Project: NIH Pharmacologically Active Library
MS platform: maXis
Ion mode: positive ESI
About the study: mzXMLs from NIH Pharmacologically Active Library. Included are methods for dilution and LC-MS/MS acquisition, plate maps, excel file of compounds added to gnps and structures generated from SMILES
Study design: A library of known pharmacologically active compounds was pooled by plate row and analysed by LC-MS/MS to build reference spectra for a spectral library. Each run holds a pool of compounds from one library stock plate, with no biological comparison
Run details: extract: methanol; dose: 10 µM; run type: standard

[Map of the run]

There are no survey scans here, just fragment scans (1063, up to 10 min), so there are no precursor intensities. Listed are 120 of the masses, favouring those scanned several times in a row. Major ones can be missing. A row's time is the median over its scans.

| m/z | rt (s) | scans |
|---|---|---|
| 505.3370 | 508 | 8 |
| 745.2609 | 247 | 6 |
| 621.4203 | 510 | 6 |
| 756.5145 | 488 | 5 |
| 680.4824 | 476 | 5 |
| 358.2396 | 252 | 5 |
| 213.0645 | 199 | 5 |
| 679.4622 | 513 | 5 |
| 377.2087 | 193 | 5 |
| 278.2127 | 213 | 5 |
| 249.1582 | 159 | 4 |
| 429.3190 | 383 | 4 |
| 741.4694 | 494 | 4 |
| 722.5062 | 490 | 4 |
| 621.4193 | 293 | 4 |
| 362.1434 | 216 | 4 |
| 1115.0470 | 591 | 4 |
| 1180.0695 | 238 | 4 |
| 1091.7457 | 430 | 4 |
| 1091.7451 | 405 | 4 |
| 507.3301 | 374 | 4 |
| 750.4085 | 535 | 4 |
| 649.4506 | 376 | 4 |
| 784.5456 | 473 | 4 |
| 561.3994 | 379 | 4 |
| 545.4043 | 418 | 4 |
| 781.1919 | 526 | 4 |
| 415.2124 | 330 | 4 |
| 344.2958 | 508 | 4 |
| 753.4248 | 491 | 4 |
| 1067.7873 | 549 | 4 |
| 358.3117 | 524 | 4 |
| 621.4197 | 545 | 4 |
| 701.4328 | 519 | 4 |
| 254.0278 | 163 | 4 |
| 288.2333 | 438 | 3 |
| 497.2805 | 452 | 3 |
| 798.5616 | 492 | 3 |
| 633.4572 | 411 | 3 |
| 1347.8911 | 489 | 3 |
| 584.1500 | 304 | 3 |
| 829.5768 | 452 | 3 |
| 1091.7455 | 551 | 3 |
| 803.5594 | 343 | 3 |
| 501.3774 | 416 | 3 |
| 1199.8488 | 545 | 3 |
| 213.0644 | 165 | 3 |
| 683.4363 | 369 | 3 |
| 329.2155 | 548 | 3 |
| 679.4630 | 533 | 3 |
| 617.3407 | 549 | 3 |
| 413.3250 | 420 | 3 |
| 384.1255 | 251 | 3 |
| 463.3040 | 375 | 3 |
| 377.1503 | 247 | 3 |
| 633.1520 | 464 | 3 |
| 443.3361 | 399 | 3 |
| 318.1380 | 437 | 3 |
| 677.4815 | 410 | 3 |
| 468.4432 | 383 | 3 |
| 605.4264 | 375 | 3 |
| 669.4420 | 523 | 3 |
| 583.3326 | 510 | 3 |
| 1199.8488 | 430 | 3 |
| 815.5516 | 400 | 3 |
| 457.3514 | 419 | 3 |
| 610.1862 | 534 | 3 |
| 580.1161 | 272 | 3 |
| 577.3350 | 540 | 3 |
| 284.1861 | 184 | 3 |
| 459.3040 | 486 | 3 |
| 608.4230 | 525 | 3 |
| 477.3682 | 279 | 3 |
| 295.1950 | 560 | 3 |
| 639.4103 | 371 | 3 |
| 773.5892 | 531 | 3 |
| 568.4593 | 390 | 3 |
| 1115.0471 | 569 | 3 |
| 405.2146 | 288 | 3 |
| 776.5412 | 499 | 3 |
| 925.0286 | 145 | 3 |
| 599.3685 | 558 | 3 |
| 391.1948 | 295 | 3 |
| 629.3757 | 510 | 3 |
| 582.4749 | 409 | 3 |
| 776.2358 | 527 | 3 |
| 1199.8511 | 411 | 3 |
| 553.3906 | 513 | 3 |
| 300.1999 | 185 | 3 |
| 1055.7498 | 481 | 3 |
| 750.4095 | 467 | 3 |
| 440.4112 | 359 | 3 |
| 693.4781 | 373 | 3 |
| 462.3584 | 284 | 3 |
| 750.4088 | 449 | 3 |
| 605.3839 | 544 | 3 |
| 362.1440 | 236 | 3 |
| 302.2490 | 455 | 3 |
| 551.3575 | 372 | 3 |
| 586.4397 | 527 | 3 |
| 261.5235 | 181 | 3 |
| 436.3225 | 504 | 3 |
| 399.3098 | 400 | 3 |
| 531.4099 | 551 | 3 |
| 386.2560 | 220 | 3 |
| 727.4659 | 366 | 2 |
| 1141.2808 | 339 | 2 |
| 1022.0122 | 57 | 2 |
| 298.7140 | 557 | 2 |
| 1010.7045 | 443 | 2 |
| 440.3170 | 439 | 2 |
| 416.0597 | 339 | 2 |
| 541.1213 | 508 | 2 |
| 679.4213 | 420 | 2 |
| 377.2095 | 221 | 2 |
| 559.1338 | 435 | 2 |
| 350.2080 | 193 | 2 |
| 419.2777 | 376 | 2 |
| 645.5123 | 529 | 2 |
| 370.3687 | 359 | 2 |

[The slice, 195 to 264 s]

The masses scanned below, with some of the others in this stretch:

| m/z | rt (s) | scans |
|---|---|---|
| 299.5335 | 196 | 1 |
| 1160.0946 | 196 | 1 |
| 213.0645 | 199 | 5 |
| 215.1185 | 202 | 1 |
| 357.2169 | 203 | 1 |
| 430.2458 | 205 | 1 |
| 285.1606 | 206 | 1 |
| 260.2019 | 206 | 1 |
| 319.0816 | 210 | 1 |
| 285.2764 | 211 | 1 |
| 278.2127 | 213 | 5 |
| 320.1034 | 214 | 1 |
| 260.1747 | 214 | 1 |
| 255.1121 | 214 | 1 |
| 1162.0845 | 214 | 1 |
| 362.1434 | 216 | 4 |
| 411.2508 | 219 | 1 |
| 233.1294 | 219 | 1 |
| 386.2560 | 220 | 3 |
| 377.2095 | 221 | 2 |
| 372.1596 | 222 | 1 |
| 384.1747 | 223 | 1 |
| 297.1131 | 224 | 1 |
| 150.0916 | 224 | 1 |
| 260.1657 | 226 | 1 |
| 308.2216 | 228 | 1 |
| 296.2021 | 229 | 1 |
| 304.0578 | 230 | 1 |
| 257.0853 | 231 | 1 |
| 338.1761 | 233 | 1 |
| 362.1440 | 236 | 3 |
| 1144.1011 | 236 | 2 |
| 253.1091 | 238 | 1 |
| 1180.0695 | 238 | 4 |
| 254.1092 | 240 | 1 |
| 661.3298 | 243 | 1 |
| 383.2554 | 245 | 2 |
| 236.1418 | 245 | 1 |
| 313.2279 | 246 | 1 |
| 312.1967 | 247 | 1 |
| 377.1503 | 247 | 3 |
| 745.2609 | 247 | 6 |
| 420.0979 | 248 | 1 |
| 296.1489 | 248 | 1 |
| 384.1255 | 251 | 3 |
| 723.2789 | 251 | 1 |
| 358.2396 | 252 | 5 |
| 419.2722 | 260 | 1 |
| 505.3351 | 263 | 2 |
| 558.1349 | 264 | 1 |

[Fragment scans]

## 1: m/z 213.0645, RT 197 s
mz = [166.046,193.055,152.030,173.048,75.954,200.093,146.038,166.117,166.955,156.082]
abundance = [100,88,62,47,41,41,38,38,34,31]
Tentatively 1-[2-(trifluoromethyl)phenyl]imidazole, FC(F)(F)c1ccccc1-n1ccnc1 (C10H7F3N2, [M+H]+). Much of the strong signal is not assigned to this ion.

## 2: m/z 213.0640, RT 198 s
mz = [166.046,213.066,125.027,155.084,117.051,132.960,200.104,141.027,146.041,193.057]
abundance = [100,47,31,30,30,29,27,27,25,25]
Likely 1-[2-(trifluoromethyl)phenyl]imidazole, FC(F)(F)c1ccccc1-n1ccnc1 (C10H7F3N2, [M+H]+). Much of the strong signal is not assigned to this ion.

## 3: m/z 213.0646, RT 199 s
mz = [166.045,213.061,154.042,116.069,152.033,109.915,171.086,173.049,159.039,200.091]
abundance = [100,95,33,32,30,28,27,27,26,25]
Tentatively 1-[2-(trifluoromethyl)phenyl]imidazole, FC(F)(F)c1ccccc1-n1ccnc1 (C10H7F3N2, [M+H]+). Much of the strong signal is not assigned to this ion.

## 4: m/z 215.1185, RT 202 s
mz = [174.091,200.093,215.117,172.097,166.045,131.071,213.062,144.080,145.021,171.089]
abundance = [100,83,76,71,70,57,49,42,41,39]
Ion formula C13H15N2O+; adduct and structure open. Much of the strong signal is not assigned to this ion.

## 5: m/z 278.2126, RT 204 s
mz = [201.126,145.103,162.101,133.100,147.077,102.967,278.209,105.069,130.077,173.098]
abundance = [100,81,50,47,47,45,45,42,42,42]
Ion formula probably C17H28NO2+. Much of the strong signal is not assigned to this ion.

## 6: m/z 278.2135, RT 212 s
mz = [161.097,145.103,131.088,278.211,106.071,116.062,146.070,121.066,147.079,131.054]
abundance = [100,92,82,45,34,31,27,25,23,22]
Tentatively Zenidolol, Cc1ccc(OCC(O)C(C)NC(C)C)c2c1CCC2 (C17H27NO2, [M+H]+). Much of the strong signal is not assigned to this ion.

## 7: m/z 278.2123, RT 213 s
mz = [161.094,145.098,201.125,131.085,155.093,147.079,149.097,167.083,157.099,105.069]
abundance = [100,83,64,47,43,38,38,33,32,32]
Tentatively Zenidolol, Cc1ccc(OCC(O)C(C)NC(C)C)c2c1CCC2 (C17H27NO2, [M+H]+). Much of the strong signal is not assigned to this ion.

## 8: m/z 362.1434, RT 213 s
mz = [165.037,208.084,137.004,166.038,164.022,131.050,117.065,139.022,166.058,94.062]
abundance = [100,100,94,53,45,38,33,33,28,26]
Likely Benoxathian, COc1cccc(OC)c1OCCNCC1CSc2ccccc2O1 (C19H23NO4S, [M+H]+). (p = 0.83).
Peak assignments:
  165.037: C9H9OS+
  139.022: C7H7OS+
  137.004: C7H5OS+
  131.050: C9H7O+
Structure candidates for C19H23NO4S [M+H]+, most likely first:
  0.83 Benoxathian, COc1cccc(OC)c1OCCNCC1CSc2ccccc2O1
  0.17 something else

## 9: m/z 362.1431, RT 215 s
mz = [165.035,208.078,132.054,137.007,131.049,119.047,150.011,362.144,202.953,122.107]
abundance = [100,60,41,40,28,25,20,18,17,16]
Likely Benoxathian, COc1cccc(OC)c1OCCNCC1CSc2ccccc2O1 (C19H23NO4S, [M+H]+). (p = 0.83).
Peak assignments:
  362.144: C19H24NO4S+ precursor
  208.078: C11H14NOS+
  165.035: C9H9OS+
  131.049: C9H7O+
  119.047: C8H7O+
Structure candidates for C19H23NO4S [M+H]+, most likely first:
  0.83 Benoxathian, COc1cccc(OC)c1OCCNCC1CSc2ccccc2O1
  0.03 COc1cccc(OC)c1OCCNCC1COc2ccccc2S1
  0.14 something else

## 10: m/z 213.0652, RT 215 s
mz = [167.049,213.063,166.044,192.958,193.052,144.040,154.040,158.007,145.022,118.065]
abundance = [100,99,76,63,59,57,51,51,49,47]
Ion formula probably C10H8F3N2+. Much of the strong signal is not assigned to this ion.

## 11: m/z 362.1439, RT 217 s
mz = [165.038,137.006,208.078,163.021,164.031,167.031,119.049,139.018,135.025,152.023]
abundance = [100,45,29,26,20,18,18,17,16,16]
Likely Benoxathian, COc1cccc(OC)c1OCCNCC1CSc2ccccc2O1 (C19H23NO4S, [M+H]+). (p = 0.83).
Peak assignments:
  165.038: C9H9OS+
  163.021: C9H7OS+
  137.006: C7H5OS+
  135.025: C8H7S+
  119.049: C8H7O+
Structure candidates for C19H23NO4S [M+H]+, most likely first:
  0.83 Benoxathian, COc1cccc(OC)c1OCCNCC1CSc2ccccc2O1
  0.17 something else

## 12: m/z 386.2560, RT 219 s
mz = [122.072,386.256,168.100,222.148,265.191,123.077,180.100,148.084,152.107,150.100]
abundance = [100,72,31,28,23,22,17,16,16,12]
Likely buspirone, O=C1CC2(CCCC2)CC(=O)N1CCCCN1CCN(c2ncccn2)CC1 (C21H31N5O2, [M+H]+). (p = 0.84).
Peak assignments:
  386.256: C21H32N5O2+ precursor
  265.191: C15H25N2O2+
  222.148: C13H20NO2+
  152.107: C9H14NO+
  122.072: C6H8N3+
Structure candidates for C21H31N5O2 [M+H]+, most likely first:
  0.84 buspirone, O=C1CC2(CCCC2)CC(=O)N1CCCCN1CCN(c2ncccn2)CC1
  0.16 something else

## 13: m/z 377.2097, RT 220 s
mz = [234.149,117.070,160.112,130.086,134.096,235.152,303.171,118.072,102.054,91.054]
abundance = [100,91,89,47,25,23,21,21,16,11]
[M+H]+ of C20H28N2O5: Enalapril, CCOC(=O)C(CCc1ccccc1)NC(C)C(=O)N1CCCC1C(=O)O, or an isomer much like it. (p = 0.98).
Peak assignments:
  303.171: C17H23N2O3+ (loss of C3H6O2)
  234.149: C14H20NO2+
  160.112: C11H14N+
  134.096: C9H12N+
  130.086: C6H12NO2+
  117.070: C9H9+
  102.054: C4H8NO2+
  91.054: C7H7+

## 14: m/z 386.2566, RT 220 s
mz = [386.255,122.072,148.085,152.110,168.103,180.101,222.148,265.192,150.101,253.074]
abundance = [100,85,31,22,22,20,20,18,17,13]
Likely buspirone, O=C1CC2(CCCC2)CC(=O)N1CCCCN1CCN(c2ncccn2)CC1 (C21H31N5O2, [M+H]+). (p = 0.77).
Peak assignments:
  386.255: C21H32N5O2+ precursor
  222.148: C13H20NO2+
  180.101: C10H14NO2+
  168.103: C9H14NO2+
  150.101: C8H12N3+
  148.085: C8H10N3+
  122.072: C6H8N3+
Structure candidates for C21H31N5O2 [M+H]+, most likely first:
  0.77 buspirone, O=C1CC2(CCCC2)CC(=O)N1CCCCN1CCN(c2ncccn2)CC1
  0.11 CC1CCc2c(c(O)n(CCCCN3CCN(c4ncccn4)CC3)c2O)C1
  0.03 O=C1CC2(CCCCC2)C(=O)N1CCCCN1CCN(c2ncccn2)CC1
  0.09 something else

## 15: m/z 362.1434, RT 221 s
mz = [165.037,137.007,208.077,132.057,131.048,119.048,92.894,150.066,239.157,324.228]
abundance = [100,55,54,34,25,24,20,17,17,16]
Likely Benoxathian, COc1cccc(OC)c1OCCNCC1CSc2ccccc2O1 (C19H23NO4S, [M+H]+). (p = 0.83). Likely class: Benzene and substituted derivatives.
Peak assignments:
  165.037: C9H9OS+
  137.007: C7H5OS+
  131.048: C9H7O+
  119.048: C8H7O+
Structure candidates for C19H23NO4S [M+H]+, most likely first:
  0.83 Benoxathian, COc1cccc(OC)c1OCCNCC1CSc2ccccc2O1
  0.17 something else

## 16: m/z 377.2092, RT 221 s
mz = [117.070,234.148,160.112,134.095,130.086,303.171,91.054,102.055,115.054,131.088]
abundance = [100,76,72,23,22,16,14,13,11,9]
[M+H]+ of C20H28N2O5: Enalapril, CCOC(=O)C(CCc1ccccc1)NC(C)C(=O)N1CCCC1C(=O)O, or an isomer much like it. (p = 0.96).
Peak assignments:
  303.171: C17H23N2O3+ (loss of C3H6O2)
  234.148: C14H20NO2+
  160.112: C11H14N+
  134.095: C9H12N+
  130.086: C6H12NO2+
  117.070: C9H9+
  115.054: C9H7+
  102.055: C4H8NO2+
  91.054: C7H7+

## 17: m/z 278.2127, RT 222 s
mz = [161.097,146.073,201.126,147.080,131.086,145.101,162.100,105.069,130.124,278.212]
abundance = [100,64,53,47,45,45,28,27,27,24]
C17H27NO2, seen as [M+H]+; assigned to Zenidolol, Cc1ccc(OCC(O)C(C)NC(C)C)c2c1CCC2. (p = 1.00).
Peak assignments:
  278.212: C17H28NO2+ precursor
  201.126: C14H17O+
  161.097: C11H13O+
  147.080: C10H11O+
  145.101: C11H13+
  131.086: C10H11+
  130.124: C7H16NO+
  105.069: C8H9+
Structure candidates for C17H27NO2 [M+H]+, most likely first:
  1.00 Zenidolol, Cc1ccc(OCC(O)C(C)NC(C)C)c2c1CCC2
  0.00 something else

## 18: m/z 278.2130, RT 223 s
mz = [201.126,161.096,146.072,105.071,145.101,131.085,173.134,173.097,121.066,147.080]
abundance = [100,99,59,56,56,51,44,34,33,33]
C17H27NO2, seen as [M+H]+; assigned to Zenidolol, Cc1ccc(OCC(O)C(C)NC(C)C)c2c1CCC2. (p = 0.98).
Peak assignments:
  201.126: C14H17O+
  173.134: C13H17+
  161.096: C11H13O+
  147.080: C10H11O+
  145.101: C11H13+
  131.085: C10H11+
  121.066: C8H9O+
  105.071: C8H9+
Structure candidates for C17H27NO2 [M+H]+, most likely first:
  0.98 Zenidolol, Cc1ccc(OCC(O)C(C)NC(C)C)c2c1CCC2
  0.02 something else

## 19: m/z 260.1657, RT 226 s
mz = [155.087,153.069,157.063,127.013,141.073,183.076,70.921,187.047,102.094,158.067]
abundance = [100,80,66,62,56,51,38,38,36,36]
Likely formula C16H21NO2 ([M+H]+, ion C16H22NO2+). Much of the strong signal is not assigned to this ion.

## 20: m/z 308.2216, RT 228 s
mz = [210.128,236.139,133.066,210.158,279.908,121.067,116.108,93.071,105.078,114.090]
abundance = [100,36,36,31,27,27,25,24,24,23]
Ion formula probably C18H30NO3+.

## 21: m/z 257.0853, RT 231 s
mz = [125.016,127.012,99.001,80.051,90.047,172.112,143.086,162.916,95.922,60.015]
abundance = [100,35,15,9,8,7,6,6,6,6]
C15H13ClN2, seen as [M+H]+; assigned to Chlormidazole, Cc1nc2ccccc2n1Cc1ccc(Cl)cc1. (p = 0.95).
Peak assignments:
  143.086: C11H11+
  125.016: C7H6Cl+ chlorobenzyl
  80.051: C5H6N+
Structure candidates for C15H13ClN2 [M+H]+, most likely first:
  0.95 Chlormidazole, Cc1nc2ccccc2n1Cc1ccc(Cl)cc1
  0.05 something else

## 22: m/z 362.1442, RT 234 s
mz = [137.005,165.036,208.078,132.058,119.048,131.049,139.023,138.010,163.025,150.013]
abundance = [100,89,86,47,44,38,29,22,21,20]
C19H23NO4S, seen as [M+H]+; assigned to Benoxathian, COc1cccc(OC)c1OCCNCC1CSc2ccccc2O1. (p = 1.00).
Peak assignments:
  208.078: C11H14NOS+
  165.036: C9H9OS+
  137.005: C7H5OS+
  131.049: C9H7O+
  119.048: C8H7O+
Structure candidates for C19H23NO4S [M+H]+, most likely first:
  1.00 Benoxathian, COc1cccc(OC)c1OCCNCC1CSc2ccccc2O1
  0.00 something else

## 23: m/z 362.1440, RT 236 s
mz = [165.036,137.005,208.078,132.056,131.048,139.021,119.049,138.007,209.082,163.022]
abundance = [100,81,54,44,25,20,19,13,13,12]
C19H23NO4S, seen as [M+H]+; assigned to Benoxathian, COc1cccc(OC)c1OCCNCC1CSc2ccccc2O1. (p = 1.00).
Peak assignments:
  208.078: C11H14NOS+
  165.036: C9H9OS+
  163.022: C9H7OS+
  139.021: C7H7OS+
  137.005: C7H5OS+
  131.048: C9H7O+
  119.049: C8H7O+
Structure candidates for C19H23NO4S [M+H]+, most likely first:
  1.00 Benoxathian, COc1cccc(OC)c1OCCNCC1CSc2ccccc2O1
  0.00 something else

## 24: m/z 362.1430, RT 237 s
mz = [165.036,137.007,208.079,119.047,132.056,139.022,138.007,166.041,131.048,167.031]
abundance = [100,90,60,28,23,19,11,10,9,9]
C19H23NO4S, seen as [M+H]+; assigned to Benoxathian, COc1cccc(OC)c1OCCNCC1CSc2ccccc2O1. (p = 1.00).
Peak assignments:
  208.079: C11H14NOS+
  165.036: C9H9OS+
  139.022: C7H7OS+
  137.007: C7H5OS+
  131.048: C9H7O+
  119.047: C8H7O+
Structure candidates for C19H23NO4S [M+H]+, most likely first:
  1.00 Benoxathian, COc1cccc(OC)c1OCCNCC1CSc2ccccc2O1
  0.00 something else

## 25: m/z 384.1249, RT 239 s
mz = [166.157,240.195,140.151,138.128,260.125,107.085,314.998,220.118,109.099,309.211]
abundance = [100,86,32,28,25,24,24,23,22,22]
Ion formula C19H23NNaO4S+; adduct and structure open. Another ion of the same compound would help confirm this. Much of the strong signal is not assigned to this ion.

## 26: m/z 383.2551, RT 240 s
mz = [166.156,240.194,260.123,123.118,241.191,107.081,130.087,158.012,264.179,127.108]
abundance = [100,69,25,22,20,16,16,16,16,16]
Ion formula probably C20H35N2O5+.

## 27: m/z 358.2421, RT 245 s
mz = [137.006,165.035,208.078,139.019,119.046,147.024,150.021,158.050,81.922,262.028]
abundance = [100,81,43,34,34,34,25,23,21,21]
Ion formula probably C22H32NO3+. This scan alone may not settle the call. Much of the strong signal is not assigned to this ion.

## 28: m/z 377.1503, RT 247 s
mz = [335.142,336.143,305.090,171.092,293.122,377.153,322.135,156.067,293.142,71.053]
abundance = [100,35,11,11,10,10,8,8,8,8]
Likely CCc1cc2c(=O)c(-c3nc4ccccc4n3C)c(C)oc2cc1OC(C)=O (C22H20N2O4, [M+H]+). (p = 0.83).
Peak assignments:
  377.153: C22H21N2O4+ precursor
  335.142: C20H19N2O3+ (loss of C2H2O)
  305.090: C18H13N2O3+ (loss of C4H8O)
  171.092: C11H11N2+
Structure candidates for C22H20N2O4 [M+H]+, most likely first:
  0.83 CCc1cc2c(=O)c(-c3nc4ccccc4n3C)c(C)oc2cc1OC(C)=O
  0.17 something else

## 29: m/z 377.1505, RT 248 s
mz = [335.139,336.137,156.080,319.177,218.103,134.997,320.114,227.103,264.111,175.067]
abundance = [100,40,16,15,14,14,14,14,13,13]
Likely CCc1cc2c(=O)c(-c3nc4ccccc4n3C)c(C)oc2cc1OC(C)=O (C22H20N2O4, [M+H]+). (p = 0.83).
Peak assignments:
  335.139: C20H19N2O3+ (loss of C2H2O)
  227.103: C10H15N2O4+
  156.080: C11H10N+
Structure candidates for C22H20N2O4 [M+H]+, most likely first:
  0.83 CCc1cc2c(=O)c(-c3nc4ccccc4n3C)c(C)oc2cc1OC(C)=O
  0.17 something else

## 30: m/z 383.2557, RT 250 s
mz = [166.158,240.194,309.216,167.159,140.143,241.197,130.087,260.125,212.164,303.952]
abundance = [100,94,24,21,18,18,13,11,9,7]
Likely CCOC(=O)C(CCC1CCCCC1)NC(C)C(=O)N1CCCC1C(=O)O or a close isomer (C20H34N2O5, [M+H]+). (p = 0.72).
Peak assignments:
  309.216: C17H29N2O3+ (loss of C3H6O2)
  240.194: C14H26NO2+
  212.164: C12H22NO2+
  166.158: C11H20N+
  140.143: C9H18N+
  130.087: C6H12NO2+

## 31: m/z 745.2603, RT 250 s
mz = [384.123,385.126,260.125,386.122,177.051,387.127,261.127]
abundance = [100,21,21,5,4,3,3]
Tentatively Benoxathian, COc1cccc(OC)c1OCCNCC1CSc2ccccc2O1 (C19H23NO4S, [2M+Na]+). Another ion of the same compound would help confirm this. (p = 0.57)

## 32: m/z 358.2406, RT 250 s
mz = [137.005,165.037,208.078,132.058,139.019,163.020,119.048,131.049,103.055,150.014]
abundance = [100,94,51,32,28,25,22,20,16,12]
Ion formula probably C22H32NO3+. This scan alone may not settle the call. Much of the strong signal is not assigned to this ion.

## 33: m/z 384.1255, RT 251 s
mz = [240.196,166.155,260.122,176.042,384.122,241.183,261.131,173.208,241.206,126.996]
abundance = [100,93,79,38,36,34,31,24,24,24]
Comes out with scan 31, and together they fit one molecule, C19H23NO4S, as [2M+Na]+ there and [M+Na]+ here. That would make the ion C19H23NNaO4S+.

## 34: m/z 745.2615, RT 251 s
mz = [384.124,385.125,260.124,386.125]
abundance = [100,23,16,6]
Tentatively Benoxathian, COc1cccc(OC)c1OCCNCC1CSc2ccccc2O1 (C19H23NO4S, [2M+Na]+). Another ion of the same compound would help confirm this. (p = 0.61)

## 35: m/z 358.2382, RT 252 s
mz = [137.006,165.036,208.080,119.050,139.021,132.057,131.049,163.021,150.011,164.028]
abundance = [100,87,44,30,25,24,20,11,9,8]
Ion formula C22H32NO3+; adduct and structure open. This scan alone may not settle the call. Much of the strong signal is not assigned to this ion.

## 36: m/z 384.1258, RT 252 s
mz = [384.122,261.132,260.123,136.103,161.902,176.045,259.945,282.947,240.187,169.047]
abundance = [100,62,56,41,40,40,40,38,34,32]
Appears at about the same time as scan 31, and the two masses fit one molecule, C19H23NO4S, as [2M+Na]+ there and [M+Na]+ here. The ion is then C19H23NNaO4S+.

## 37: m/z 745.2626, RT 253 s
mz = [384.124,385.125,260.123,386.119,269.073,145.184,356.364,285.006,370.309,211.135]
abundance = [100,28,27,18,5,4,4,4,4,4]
Tentatively Benoxathian, COc1cccc(OC)c1OCCNCC1CSc2ccccc2O1 (C19H23NO4S, [2M+Na]+). Another ion of the same compound would help confirm this. (p = 0.58).
Peak assignments:
  260.123: C13H19NNaO3+

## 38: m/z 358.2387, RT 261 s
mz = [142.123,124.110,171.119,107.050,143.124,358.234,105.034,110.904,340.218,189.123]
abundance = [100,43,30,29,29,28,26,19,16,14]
Tentatively oxybutynin, CCN(CC)CC#CCOC(=O)C(O)(c1ccccc1)C1CCCCC1 (C22H31NO3, [M+H]+). Much of the strong signal is not assigned to this ion.

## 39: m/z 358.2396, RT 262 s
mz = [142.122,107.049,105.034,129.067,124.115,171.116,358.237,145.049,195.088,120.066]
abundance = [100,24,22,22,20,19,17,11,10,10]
Tentatively oxybutynin, CCN(CC)CC#CCOC(=O)C(O)(c1ccccc1)C1CCCCC1 (C22H31NO3, [M+H]+). (p = 0.57).
Peak assignments:
  358.237: C22H32NO3+ precursor
  171.116: C13H15+
  142.122: C8H16NO+
  120.066: C4H10NO3+
  107.049: C7H7O+
  105.034: C7H5O+
Structure candidates, most likely first:
  0.57 oxybutynin, CCN(CC)CC#CCOC(=O)C(O)(c1ccccc1)C1CCCCC1 as [M+H]+
  0.24 C[N+]12CCC(CC1)C(OC(=O)C(O)(c1ccccc1)C1CCCCC1)C2 as [M]+
  0.04 CN1C2CCC(OC(=O)C(O)(c3ccccc3)C3CCCCC3)C1CC2 as [M+H]+
  0.15 something else

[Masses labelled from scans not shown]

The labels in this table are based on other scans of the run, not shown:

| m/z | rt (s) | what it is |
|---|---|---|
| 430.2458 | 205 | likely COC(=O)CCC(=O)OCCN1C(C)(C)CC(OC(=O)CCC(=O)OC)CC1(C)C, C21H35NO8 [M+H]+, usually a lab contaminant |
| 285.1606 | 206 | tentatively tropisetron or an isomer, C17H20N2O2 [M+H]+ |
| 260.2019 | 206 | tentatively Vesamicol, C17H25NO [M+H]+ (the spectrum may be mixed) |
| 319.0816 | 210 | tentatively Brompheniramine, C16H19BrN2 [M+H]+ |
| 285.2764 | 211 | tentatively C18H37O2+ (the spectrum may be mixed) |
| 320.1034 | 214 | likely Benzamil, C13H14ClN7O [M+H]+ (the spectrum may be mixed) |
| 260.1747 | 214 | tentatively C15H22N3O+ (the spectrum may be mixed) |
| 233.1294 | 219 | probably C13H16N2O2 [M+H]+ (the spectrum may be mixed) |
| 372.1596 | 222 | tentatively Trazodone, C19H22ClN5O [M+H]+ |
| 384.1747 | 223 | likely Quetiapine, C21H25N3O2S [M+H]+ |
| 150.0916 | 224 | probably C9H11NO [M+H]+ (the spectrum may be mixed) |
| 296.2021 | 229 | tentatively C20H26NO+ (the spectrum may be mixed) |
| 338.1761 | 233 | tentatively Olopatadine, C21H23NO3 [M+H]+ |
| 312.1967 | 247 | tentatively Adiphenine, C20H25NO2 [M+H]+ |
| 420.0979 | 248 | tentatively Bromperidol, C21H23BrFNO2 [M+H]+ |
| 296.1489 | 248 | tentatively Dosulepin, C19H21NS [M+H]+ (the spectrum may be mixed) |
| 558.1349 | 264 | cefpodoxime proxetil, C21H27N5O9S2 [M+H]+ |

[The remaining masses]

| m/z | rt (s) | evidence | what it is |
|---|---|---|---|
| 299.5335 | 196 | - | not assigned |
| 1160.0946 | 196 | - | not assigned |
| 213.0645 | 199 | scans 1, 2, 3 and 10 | likely 1-[2-(trifluoromethyl)phenyl]imidazole, C10H7F3N2 [M+H]+ (the spectrum may be mixed) |
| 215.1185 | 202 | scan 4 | probably C13H15N2O+ (the spectrum may be mixed) |
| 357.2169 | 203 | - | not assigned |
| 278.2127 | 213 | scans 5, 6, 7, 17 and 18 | Zenidolol, C17H27NO2 [M+H]+ |
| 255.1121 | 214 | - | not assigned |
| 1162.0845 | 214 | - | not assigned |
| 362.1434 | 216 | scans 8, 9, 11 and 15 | likely Benoxathian, C19H23NO4S [M+H]+ |
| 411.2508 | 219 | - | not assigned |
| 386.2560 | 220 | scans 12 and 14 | likely buspirone, C21H31N5O2 [M+H]+ |
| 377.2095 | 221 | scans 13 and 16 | Enalapril or an isomer, C20H28N2O5 [M+H]+ |
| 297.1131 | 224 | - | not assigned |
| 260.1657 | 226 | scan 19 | probably C16H21NO2 [M+H]+ (the spectrum may be mixed) |
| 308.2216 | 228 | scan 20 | tentatively C18H30NO3+ |
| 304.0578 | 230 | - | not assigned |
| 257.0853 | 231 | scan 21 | Chlormidazole, C15H13ClN2 [M+H]+ |
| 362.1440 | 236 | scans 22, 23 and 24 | Benoxathian, C19H23NO4S [M+H]+ |
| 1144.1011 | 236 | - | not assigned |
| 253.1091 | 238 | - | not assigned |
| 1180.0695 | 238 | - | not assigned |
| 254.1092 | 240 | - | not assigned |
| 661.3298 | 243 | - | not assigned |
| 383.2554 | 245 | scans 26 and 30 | likely CCOC(=O)C(CCC1CCCCC1)NC(C)C(=O)N1CCCC1C(=O)O or an isomer, C20H34N2O5 [M+H]+ |
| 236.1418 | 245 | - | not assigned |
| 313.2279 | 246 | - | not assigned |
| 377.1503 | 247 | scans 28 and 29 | likely CCc1cc2c(=O)c(-c3nc4ccccc4n3C)c(C)oc2cc1OC(C)=O, C22H20N2O4 [M+H]+ |
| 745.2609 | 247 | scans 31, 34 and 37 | tentatively Benoxathian, C19H23NO4S [2M+Na]+ |
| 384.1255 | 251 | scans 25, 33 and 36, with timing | probably [M+Na]+ of the molecule that gives 745.2609 (tentatively Benoxathian) |
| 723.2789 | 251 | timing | probably [2M+H]+ of the molecule that gives 745.2609 (tentatively Benoxathian) |
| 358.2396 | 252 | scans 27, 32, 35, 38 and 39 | tentatively oxybutynin, C22H31NO3 [M+H]+ (the spectrum may be mixed) |
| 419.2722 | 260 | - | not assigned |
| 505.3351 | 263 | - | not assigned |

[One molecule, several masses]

- At 247 s, 3 masses probably come from one molecule, tentatively Benoxathian (C19H23NO4S): 745.2609 [2M+Na]+, 384.1255 [M+Na]+ and 723.2789 [2M+H]+.